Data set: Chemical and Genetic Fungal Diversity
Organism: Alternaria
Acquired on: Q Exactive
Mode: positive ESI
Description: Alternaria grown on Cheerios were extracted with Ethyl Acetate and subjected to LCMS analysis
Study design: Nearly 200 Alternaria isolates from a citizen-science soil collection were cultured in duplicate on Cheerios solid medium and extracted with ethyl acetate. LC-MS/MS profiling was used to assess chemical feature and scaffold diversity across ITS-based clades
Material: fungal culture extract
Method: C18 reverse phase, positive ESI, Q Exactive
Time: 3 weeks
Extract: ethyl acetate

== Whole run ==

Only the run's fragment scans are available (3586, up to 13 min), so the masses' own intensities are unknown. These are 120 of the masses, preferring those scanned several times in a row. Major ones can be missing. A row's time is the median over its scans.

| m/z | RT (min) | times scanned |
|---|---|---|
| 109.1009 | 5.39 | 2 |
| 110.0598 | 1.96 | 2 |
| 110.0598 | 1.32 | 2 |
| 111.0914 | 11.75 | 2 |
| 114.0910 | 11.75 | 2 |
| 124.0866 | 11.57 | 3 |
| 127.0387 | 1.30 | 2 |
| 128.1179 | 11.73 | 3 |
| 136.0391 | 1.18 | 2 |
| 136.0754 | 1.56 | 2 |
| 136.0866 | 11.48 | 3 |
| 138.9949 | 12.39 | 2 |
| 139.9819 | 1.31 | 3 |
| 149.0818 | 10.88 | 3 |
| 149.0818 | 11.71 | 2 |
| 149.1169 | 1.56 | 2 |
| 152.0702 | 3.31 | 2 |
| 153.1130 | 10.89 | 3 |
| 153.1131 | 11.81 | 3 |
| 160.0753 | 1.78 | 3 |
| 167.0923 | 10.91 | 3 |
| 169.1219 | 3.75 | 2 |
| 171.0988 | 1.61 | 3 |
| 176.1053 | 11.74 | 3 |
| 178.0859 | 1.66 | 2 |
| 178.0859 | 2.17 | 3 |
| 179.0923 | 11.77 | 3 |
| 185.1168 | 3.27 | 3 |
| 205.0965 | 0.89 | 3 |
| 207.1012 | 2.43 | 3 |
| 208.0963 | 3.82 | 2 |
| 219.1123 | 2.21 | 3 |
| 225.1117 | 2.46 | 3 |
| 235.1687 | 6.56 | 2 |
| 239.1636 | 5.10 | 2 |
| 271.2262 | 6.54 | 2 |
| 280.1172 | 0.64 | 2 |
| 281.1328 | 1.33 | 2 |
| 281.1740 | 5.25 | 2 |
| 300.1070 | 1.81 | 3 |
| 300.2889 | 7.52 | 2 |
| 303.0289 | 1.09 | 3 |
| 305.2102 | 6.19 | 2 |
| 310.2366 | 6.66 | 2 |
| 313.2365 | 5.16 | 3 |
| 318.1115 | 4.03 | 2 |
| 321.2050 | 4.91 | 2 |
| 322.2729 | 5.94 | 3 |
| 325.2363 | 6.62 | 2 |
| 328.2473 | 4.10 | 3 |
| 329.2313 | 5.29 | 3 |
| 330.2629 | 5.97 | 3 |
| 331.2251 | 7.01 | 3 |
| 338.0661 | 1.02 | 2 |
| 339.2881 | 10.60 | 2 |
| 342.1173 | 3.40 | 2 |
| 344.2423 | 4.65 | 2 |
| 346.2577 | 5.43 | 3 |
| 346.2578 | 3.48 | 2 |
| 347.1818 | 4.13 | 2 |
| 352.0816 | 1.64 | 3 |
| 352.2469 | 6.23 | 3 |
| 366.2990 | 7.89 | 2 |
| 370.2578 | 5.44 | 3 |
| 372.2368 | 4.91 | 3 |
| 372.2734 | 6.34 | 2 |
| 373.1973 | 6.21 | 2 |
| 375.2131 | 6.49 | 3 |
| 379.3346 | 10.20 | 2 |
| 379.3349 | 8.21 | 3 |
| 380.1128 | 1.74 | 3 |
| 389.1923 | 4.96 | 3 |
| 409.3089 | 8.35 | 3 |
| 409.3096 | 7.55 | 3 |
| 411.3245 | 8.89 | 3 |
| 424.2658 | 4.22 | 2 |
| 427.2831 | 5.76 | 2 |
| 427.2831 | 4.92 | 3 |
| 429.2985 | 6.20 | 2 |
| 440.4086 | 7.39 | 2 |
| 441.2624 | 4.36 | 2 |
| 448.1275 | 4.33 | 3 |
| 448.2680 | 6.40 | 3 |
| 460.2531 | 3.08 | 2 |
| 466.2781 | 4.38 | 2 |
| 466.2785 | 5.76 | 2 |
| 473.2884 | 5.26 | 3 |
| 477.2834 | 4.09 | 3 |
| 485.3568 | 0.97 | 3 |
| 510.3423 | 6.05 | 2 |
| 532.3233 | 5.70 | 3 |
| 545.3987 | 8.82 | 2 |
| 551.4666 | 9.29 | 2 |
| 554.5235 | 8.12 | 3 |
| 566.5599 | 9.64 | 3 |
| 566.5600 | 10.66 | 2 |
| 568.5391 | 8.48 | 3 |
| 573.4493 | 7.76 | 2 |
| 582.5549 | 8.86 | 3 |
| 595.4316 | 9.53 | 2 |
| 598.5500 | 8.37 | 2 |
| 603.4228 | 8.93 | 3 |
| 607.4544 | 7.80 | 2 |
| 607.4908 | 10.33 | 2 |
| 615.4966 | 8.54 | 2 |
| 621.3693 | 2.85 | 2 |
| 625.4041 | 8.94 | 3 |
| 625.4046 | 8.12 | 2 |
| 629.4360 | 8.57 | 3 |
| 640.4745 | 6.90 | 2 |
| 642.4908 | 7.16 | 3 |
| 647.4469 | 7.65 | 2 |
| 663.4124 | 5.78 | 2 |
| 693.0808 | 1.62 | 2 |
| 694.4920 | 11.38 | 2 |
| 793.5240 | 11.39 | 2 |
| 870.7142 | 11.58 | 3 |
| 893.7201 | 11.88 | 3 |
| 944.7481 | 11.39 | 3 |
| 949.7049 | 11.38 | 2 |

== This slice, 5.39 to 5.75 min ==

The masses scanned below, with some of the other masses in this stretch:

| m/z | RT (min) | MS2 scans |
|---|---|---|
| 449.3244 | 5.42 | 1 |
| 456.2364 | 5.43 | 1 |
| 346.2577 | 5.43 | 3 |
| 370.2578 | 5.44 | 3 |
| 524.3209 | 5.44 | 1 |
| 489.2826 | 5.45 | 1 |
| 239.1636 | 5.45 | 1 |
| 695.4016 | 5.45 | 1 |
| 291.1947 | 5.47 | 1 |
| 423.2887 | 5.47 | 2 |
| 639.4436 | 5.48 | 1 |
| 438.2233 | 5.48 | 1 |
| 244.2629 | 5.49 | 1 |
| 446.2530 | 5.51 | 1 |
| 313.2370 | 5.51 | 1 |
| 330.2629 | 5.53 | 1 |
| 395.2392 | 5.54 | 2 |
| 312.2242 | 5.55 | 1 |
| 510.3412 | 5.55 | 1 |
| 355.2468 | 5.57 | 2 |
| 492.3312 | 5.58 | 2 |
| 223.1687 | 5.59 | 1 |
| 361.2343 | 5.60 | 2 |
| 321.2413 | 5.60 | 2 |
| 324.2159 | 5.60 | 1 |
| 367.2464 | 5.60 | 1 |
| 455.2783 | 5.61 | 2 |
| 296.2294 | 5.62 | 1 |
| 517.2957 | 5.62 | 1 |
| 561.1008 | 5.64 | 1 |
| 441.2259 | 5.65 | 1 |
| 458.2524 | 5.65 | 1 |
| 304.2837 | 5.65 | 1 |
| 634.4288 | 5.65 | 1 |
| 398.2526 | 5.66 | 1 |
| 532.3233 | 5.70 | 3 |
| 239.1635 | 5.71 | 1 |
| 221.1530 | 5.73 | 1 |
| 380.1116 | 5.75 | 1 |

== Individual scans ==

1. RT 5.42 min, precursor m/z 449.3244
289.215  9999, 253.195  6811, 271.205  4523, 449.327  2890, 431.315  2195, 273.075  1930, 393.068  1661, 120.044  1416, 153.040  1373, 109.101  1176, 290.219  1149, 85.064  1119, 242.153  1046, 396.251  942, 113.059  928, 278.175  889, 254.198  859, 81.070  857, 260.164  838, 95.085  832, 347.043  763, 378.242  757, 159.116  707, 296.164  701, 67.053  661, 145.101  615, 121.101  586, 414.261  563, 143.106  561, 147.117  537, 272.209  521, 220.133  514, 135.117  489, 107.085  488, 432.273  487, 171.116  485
Ion C27H45O5+, likely [M+H]+ of C27H44O5; structure open. This scan alone may not settle the call. (p = 0.90).
Peaks: 67.053: C5H7+; 81.070: C6H9+; 85.064: C5H9O+; 95.085: C7H11+; 107.085: C8H11+; 109.101: C8H13+; 113.059: C6H9O2+; 135.117: C10H15+; 143.106: C8H15O2+; 145.101: C11H13+; 147.117: C11H15+; 159.116: C12H15+; 171.116: C13H15+; 271.205: C19H27O+; 289.215: C19H29O2+; 431.315: C27H43O4+ (loss of H2O); 449.327: C27H45O5+ precursor

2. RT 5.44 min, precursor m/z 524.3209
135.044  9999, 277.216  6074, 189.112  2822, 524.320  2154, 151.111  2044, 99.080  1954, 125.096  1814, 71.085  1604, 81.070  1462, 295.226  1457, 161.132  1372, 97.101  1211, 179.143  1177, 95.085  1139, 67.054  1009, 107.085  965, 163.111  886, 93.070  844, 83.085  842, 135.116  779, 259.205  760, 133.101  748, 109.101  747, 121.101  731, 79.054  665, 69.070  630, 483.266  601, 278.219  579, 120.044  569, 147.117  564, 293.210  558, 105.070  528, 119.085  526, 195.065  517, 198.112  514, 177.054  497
Ion C28H46NO8+, likely [M+NH4]+ of C28H42O8; structure open. (p = 0.81).
Peaks: 67.054: C5H7+; 69.070: C5H9+; 71.085: C5H11+; 79.054: C6H7+; 81.070: C6H9+; 83.085: C6H11+; 93.070: C7H9+; 95.085: C7H11+; 97.101: C7H13+; 99.080: C6H11O+; 105.070: C8H9+; 107.085: C8H11+; 109.101: C8H13+; 119.085: C9H11+; 125.096: C8H13O+; 135.044: C8H7O2+; 135.116: C10H15+; 147.117: C11H15+; 151.111: C10H15O+; 161.132: C12H17+; 163.111: C11H15O+; 177.054: C10H9O3+; 179.143: C12H19O+; 189.112: C9H17O4+; 195.065: C10H11O4+; 198.112: C10H16NO3+; 259.205: C18H27O+; 277.216: C18H29O2+; 293.210: C18H29O3+; 295.226: C18H31O3+; 524.320: C28H46NO8+ precursor

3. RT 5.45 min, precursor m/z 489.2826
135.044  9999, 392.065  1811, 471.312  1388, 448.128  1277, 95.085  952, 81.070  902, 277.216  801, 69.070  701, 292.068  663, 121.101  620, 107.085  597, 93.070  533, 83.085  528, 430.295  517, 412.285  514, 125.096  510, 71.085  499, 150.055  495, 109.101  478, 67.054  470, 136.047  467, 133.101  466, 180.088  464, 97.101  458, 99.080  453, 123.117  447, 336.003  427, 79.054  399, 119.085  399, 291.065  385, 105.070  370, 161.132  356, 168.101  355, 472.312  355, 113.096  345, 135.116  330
The ion is C28H41O7+. This scan alone may not settle the call. (p = 0.94).
Peaks: 67.054: C5H7+; 69.070: C5H9+; 71.085: C5H11+; 81.070: C6H9+; 83.085: C6H11+; 93.070: C7H9+; 95.085: C7H11+; 97.101: C7H13+; 99.080: C6H11O+; 107.085: C8H11+; 109.101: C8H13+; 123.117: C9H15+; 125.096: C8H13O+; 135.044: C8H7O2+; 277.216: C18H29O2+

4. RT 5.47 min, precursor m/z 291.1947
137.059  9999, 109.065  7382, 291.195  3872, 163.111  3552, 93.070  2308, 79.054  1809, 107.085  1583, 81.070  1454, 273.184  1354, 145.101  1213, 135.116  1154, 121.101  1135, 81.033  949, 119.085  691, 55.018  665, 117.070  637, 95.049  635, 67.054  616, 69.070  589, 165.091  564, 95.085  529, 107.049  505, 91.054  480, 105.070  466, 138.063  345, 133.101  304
A weak lead: FA 18:5;O, C18H26O3, [M+H]+. (p = 0.55).
Peaks: 55.018: C3H3O+; 67.054: C5H7+; 69.070: C5H9+; 79.054: C6H7+; 81.033: C5H5O+; 81.070: C6H9+; 91.054: C7H7+; 93.070: C7H9+; 95.049: C6H7O+; 95.085: C7H11+; 105.070: C8H9+; 107.049: C7H7O+; 107.085: C8H11+; 109.065: C7H9O+; 117.070: C9H9+; 119.085: C9H11+; 135.116: C10H15+; 137.059: C8H9O2+; 145.101: C11H13+; 163.111: C11H15O+; 165.091: C10H13O2+; 273.184: C18H25O2+ (loss of H2O); 291.195: C18H27O3+ precursor

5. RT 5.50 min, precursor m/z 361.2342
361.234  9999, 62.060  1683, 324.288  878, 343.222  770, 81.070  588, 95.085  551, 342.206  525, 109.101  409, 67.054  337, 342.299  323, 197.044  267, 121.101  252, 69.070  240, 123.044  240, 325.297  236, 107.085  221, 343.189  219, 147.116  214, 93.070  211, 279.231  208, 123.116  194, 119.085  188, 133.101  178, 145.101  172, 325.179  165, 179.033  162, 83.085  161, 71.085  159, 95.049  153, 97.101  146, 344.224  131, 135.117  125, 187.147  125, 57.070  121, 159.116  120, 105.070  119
The ion is C20H34NaO4+. This scan alone may not settle the call. (p = 0.93).
Peaks: 57.070: C4H9+; 67.054: C5H7+; 69.070: C5H9+; 71.085: C5H11+; 81.070: C6H9+; 83.085: C6H11+; 93.070: C7H9+; 95.049: C6H7O+; 95.085: C7H11+; 97.101: C7H13+; 105.070: C8H9+; 107.085: C8H11+; 109.101: C8H13+; 119.085: C9H11+; 123.044: C7H7O2+; 123.116: C9H15+; 135.117: C10H15+; 145.101: C11H13+; 147.116: C11H15+; 159.116: C12H15+; 187.147: C14H19+; 279.231: C18H31O2+ (loss of C2H3NaO2); 343.222: C20H32NaO3+ (loss of H2O); 361.234: C20H34NaO4+ precursor

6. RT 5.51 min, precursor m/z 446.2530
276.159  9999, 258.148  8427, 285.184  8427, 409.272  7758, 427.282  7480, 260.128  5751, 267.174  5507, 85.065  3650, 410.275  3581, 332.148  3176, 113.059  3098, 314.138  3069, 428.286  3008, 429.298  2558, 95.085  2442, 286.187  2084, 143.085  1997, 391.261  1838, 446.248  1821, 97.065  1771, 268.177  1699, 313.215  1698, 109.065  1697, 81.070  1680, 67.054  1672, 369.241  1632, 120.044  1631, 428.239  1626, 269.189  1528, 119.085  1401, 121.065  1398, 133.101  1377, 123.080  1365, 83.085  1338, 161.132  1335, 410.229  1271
Tentative composition C25H36NO6+. (p = 0.63).
Peaks: 67.054: C5H7+; 81.070: C6H9+; 83.085: C6H11+; 85.065: C5H9O+; 95.085: C7H11+; 97.065: C6H9O+; 109.065: C7H9O+; 113.059: C6H9O2+; 119.085: C9H11+; 120.044: C7H6NO+; 121.065: C8H9O+; 123.080: C8H11O+; 143.085: C11H11+; 161.132: C12H17+; 258.148: C16H20NO2+; 260.128: C15H18NO3+; 267.174: C19H23O+; 269.189: C19H25O+; 276.159: C16H22NO3+; 285.184: C19H25O2+; 313.215: C21H29O2+; 314.138: C18H20NO4+; 332.148: C18H22NO5+; 369.241: C24H33O3+ (loss of CH3NO3); 446.248: C25H36NO6+ precursor

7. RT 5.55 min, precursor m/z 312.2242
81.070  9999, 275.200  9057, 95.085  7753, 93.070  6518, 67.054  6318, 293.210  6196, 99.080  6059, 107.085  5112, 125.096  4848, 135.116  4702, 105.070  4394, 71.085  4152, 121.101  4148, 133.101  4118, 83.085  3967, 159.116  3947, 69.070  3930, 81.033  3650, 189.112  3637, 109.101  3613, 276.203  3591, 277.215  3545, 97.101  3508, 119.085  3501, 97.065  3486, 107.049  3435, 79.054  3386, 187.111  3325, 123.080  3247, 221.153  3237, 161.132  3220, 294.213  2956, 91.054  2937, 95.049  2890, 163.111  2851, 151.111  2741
The ion is C18H31O4+. The selected precursor is its M+1 isotope peak. (p = 0.98)

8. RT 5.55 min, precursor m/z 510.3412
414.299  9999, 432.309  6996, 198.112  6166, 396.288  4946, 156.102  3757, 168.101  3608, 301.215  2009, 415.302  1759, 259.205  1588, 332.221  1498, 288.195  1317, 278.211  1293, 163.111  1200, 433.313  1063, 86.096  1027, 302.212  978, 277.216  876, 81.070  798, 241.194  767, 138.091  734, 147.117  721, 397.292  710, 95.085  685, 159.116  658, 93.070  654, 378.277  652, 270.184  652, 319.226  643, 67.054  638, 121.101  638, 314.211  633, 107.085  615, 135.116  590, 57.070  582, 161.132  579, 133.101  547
Ion C28H48NO7+, likely [M+H]+ of C28H47NO7; structure open. (p = 0.85).
Peaks: 57.070: C4H9+; 67.054: C5H7+; 81.070: C6H9+; 86.096: C5H12N+; 93.070: C7H9+; 95.085: C7H11+; 107.085: C8H11+; 135.116: C10H15+; 138.091: C8H12NO+; 147.117: C11H15+; 156.102: C8H14NO2+; 159.116: C12H15+; 161.132: C12H17+; 163.111: C11H15O+; 168.101: C9H14NO2+; 198.112: C10H16NO3+; 241.194: C18H25+; 259.205: C18H27O+; 270.184: C18H24NO+; 277.216: C18H29O2+; 278.211: C17H28NO2+; 288.195: C18H26NO2+; 301.215: C20H29O2+; 319.226: C20H31O3+; 332.221: C20H30NO3+; 378.277: C26H36NO+; 396.288: C26H38NO2+; 414.299: C26H40NO3+; 432.309: C26H42NO4+ (loss of C2H6O3)

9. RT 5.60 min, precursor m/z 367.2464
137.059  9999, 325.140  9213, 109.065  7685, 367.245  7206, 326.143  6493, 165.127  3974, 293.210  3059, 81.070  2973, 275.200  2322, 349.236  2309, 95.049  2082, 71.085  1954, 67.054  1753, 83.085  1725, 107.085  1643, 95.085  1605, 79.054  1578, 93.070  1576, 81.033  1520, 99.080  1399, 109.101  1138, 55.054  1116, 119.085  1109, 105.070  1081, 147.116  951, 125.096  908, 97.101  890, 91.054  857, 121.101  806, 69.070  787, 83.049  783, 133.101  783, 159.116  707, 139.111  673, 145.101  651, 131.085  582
Neutral losses: H2O to 349.236. Low-mass fragments fit 165.127 C11H17O+, 159.116 C12H15+, 147.116 C11H15+, 145.101 C11H13+, 139.111 C9H15O+, 137.059 C8H9O2+, 131.085 C10H11+, 125.096 C8H13O+, 119.085 C9H11+, 109.101 C8H13+, 109.065 C7H9O+, 107.085 C8H11+, 105.070 C8H9+, 99.080 C6H11O+, 97.101 C7H13+, 95.085 C7H11+, 95.049 C6H7O+, 93.070 C7H9+, 91.054 C7H7+, 83.085 C6H11+, 83.049 C5H7O+, 81.070 C6H9+, 81.033 C5H5O+, 79.054 C6H7+, 71.085 C5H11+, 69.070 C5H9+, 67.054 C5H7+, 55.054 C4H7+.

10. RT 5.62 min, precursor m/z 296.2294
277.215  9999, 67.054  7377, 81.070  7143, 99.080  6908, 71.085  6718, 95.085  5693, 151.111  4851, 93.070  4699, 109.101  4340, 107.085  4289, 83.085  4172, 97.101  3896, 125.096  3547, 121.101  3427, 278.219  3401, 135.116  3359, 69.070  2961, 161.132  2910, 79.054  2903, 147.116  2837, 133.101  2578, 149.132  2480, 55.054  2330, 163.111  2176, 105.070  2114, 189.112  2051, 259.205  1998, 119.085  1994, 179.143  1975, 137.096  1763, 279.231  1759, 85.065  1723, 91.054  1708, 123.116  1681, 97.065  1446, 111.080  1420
Ion C18H31O3+, likely [M+H]+ of C18H30O3; structure open. The selected precursor is its M+1 isotope peak. (p = 0.91)

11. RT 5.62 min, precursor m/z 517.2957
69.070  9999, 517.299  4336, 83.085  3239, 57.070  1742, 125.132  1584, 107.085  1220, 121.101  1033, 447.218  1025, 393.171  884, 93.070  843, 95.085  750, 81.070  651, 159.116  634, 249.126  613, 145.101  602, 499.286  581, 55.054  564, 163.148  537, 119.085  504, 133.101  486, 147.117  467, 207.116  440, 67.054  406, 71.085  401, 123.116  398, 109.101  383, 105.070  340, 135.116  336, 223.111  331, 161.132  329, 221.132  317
Candidate ion formulas, none certain: C30H45O5S+, score 0.52. Assuming C30H45O5S+: fragment formulas: 499.286 C30H43O4S+, 447.218 C25H35O5S+, 393.171 C21H29O5S+, 249.126 C18H17O+, 207.116 C16H15+, 163.148 C12H19+, 159.116 C12H15+, 147.117 C11H15+, 145.101 C11H13+, 125.132 C9H17+, 119.085 C9H11+, 107.085 C8H11+, 95.085 C7H11+, 93.070 C7H9+, 83.085 C6H11+, 81.070 C6H9+, 71.085 C5H11+, 69.070 C5H9+, 67.054 C5H7+, 57.070 C4H9+, 55.054 C4H7+.

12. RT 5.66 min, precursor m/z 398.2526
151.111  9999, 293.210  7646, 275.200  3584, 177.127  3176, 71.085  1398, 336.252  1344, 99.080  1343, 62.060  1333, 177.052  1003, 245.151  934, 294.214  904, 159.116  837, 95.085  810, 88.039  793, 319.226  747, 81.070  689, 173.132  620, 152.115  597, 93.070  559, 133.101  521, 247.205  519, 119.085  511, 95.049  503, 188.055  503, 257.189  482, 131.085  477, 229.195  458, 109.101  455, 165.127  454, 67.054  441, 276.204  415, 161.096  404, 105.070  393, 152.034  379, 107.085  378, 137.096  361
Ion C21H36NO6+, likely [M+H]+ of C21H35NO6; structure open. (p = 0.78).
Peaks: 62.060: C2H8NO+; 67.054: C5H7+; 71.085: C5H11+; 81.070: C6H9+; 88.039: C3H6NO2+; 93.070: C7H9+; 95.049: C6H7O+; 95.085: C7H11+; 99.080: C6H11O+; 109.101: C8H13+; 119.085: C9H11+; 131.085: C10H11+; 151.111: C10H15O+; 159.116: C12H15+; 161.096: C11H13O+; 165.127: C11H17O+; 173.132: C13H17+; 177.127: C12H17O+; 188.055: C7H10NO5+; 229.195: C17H25+; 247.205: C17H27O+; 257.189: C18H25O+; 275.200: C18H27O2+; 293.210: C18H29O3+; 319.226: C20H31O3+ (loss of CH5NO3); 336.252: C20H34NO3+ (loss of CH2O3)

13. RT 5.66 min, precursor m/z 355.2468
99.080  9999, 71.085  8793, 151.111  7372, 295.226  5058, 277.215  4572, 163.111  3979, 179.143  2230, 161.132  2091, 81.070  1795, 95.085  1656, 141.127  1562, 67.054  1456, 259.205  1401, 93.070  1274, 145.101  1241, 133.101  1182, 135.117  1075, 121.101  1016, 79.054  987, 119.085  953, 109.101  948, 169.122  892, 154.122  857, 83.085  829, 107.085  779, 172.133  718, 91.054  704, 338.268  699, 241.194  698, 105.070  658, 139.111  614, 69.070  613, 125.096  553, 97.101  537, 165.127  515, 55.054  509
Ion C20H35O5+, likely [M+H]+ of C20H34O5; structure open. (p = 0.76).
Peaks: 55.054: C4H7+; 67.054: C5H7+; 69.070: C5H9+; 71.085: C5H11+; 79.054: C6H7+; 81.070: C6H9+; 83.085: C6H11+; 91.054: C7H7+; 93.070: C7H9+; 95.085: C7H11+; 97.101: C7H13+; 99.080: C6H11O+; 105.070: C8H9+; 107.085: C8H11+; 109.101: C8H13+; 119.085: C9H11+; 125.096: C8H13O+; 135.117: C10H15+; 139.111: C9H15O+; 141.127: C9H17O+; 145.101: C11H13+; 151.111: C10H15O+; 161.132: C12H17+; 163.111: C11H15O+; 165.127: C11H17O+; 169.122: C10H17O2+; 179.143: C12H19O+; 241.194: C18H25+; 259.205: C18H27O+; 277.215: C18H29O2+ (loss of C2H6O3); 295.226: C18H31O3+ (loss of C2H4O2)

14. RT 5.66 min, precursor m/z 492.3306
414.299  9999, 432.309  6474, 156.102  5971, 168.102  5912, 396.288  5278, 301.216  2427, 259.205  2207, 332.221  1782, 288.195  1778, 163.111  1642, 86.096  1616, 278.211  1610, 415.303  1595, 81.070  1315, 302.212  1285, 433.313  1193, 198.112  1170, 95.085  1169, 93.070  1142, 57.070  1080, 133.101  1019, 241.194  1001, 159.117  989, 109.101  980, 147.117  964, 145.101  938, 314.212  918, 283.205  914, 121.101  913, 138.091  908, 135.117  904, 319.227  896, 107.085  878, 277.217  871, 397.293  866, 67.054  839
Comes out with scan 8, and the two masses fit one molecule, C28H47NO7, as [M+H]+ there and [M+H-H2O]+ here. So this ion is probably C28H46NO6+.
Peaks: 57.070: C4H9+; 67.054: C5H7+; 81.070: C6H9+; 86.096: C5H12N+; 93.070: C7H9+; 95.085: C7H11+; 107.085: C8H11+; 109.101: C8H13+; 135.117: C10H15+; 138.091: C8H12NO+; 145.101: C11H13+; 147.117: C11H15+; 156.102: C8H14NO2+; 159.117: C12H15+; 163.111: C11H15O+; 168.102: C9H14NO2+; 198.112: C10H16NO3+; 241.194: C18H25+; 259.205: C18H27O+; 278.211: C17H28NO2+; 283.205: C20H27O+; 288.195: C18H26NO2+; 301.216: C20H29O2+; 302.212: C19H28NO2+; 319.227: C20H31O3+; 332.221: C20H30NO3+; 396.288: C26H38NO2+; 414.299: C26H40NO3+ (loss of C2H6O3); 432.309: C26H42NO4+ (loss of C2H4O2)

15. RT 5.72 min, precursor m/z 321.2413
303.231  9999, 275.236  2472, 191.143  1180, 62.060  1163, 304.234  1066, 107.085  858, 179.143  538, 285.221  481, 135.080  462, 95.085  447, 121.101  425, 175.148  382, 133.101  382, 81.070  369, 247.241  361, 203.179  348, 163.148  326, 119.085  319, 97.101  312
Tentatively 12,15-Epoxy-13,14-dimethyloctadeca-12,14,16-trienoic acid, CC=Cc1oc(CCCCCCCCCCC(=O)O)c(C)c1C or a related isomer (C20H32O3, [M+H]+). (p = 0.54).
Peaks: 95.085: C7H11+; 107.085: C8H11+; 135.080: C9H11O+; 179.143: C12H19O+; 191.143: C13H19O+; 275.236: C19H31O+ (loss of CH2O2); 285.221: C20H29O+ (loss of 2 H2O); 303.231: C20H31O2+ (loss of H2O)

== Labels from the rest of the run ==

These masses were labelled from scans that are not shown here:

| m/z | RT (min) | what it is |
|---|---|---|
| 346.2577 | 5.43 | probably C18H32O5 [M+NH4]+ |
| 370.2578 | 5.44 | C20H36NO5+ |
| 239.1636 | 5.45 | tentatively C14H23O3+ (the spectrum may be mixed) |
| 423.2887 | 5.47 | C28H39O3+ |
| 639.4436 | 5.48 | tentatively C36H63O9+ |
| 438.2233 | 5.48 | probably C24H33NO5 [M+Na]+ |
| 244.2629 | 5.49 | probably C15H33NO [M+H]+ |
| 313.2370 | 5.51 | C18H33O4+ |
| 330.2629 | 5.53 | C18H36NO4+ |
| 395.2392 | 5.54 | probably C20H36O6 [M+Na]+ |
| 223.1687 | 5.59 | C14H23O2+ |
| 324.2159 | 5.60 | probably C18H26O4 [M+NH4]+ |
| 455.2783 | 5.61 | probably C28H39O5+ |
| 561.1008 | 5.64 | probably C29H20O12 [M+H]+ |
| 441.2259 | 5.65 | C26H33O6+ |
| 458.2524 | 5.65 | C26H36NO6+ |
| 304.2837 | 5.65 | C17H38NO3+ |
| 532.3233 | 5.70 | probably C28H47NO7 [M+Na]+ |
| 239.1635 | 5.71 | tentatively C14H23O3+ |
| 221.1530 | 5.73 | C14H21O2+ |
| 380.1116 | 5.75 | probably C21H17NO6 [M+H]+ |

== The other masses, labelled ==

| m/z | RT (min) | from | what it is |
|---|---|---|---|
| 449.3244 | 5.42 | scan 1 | probably C27H44O5 [M+H]+ |
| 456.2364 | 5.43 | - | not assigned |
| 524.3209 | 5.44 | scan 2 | probably C28H42O8 [M+NH4]+ |
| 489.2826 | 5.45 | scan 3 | probably C28H41O7+ |
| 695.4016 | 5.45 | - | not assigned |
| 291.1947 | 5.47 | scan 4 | tentatively FA 18:5;O, C18H26O3 [M+H]+ |
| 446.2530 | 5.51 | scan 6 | tentatively C25H36NO6+ |
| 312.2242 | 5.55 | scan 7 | perhaps an isotope peak of C18H31O4+ |
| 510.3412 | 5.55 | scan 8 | probably C28H47NO7 [M+H]+ |
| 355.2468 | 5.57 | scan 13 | probably C20H34O5 [M+H]+ |
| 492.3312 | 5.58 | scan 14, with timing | probably [M+H-H2O]+ of the molecule that gives 510.3412 (C28H47NO7) |
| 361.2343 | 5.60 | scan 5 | probably C20H34NaO4+ |
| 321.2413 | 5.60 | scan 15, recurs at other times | tentatively 12,15-Epoxy-13,14-dimethyloctadeca-12,14,16-trienoic acid or an isomer, C20H32O3 [M+H]+ (perhaps background, or a peak's tail) |
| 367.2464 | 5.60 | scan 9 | not assigned |
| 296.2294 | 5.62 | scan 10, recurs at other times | perhaps an isotope peak of C18H31O3+ (perhaps background, or a peak's tail) |
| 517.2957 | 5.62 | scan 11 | not assigned |
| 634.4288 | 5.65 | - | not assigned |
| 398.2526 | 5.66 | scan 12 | probably C21H35NO6 [M+H]+ |

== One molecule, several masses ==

- At 5.55 min, 2 masses probably come from one molecule, C28H47NO7: 510.3412 [M+H]+ and 492.3312 [M+H-H2O]+.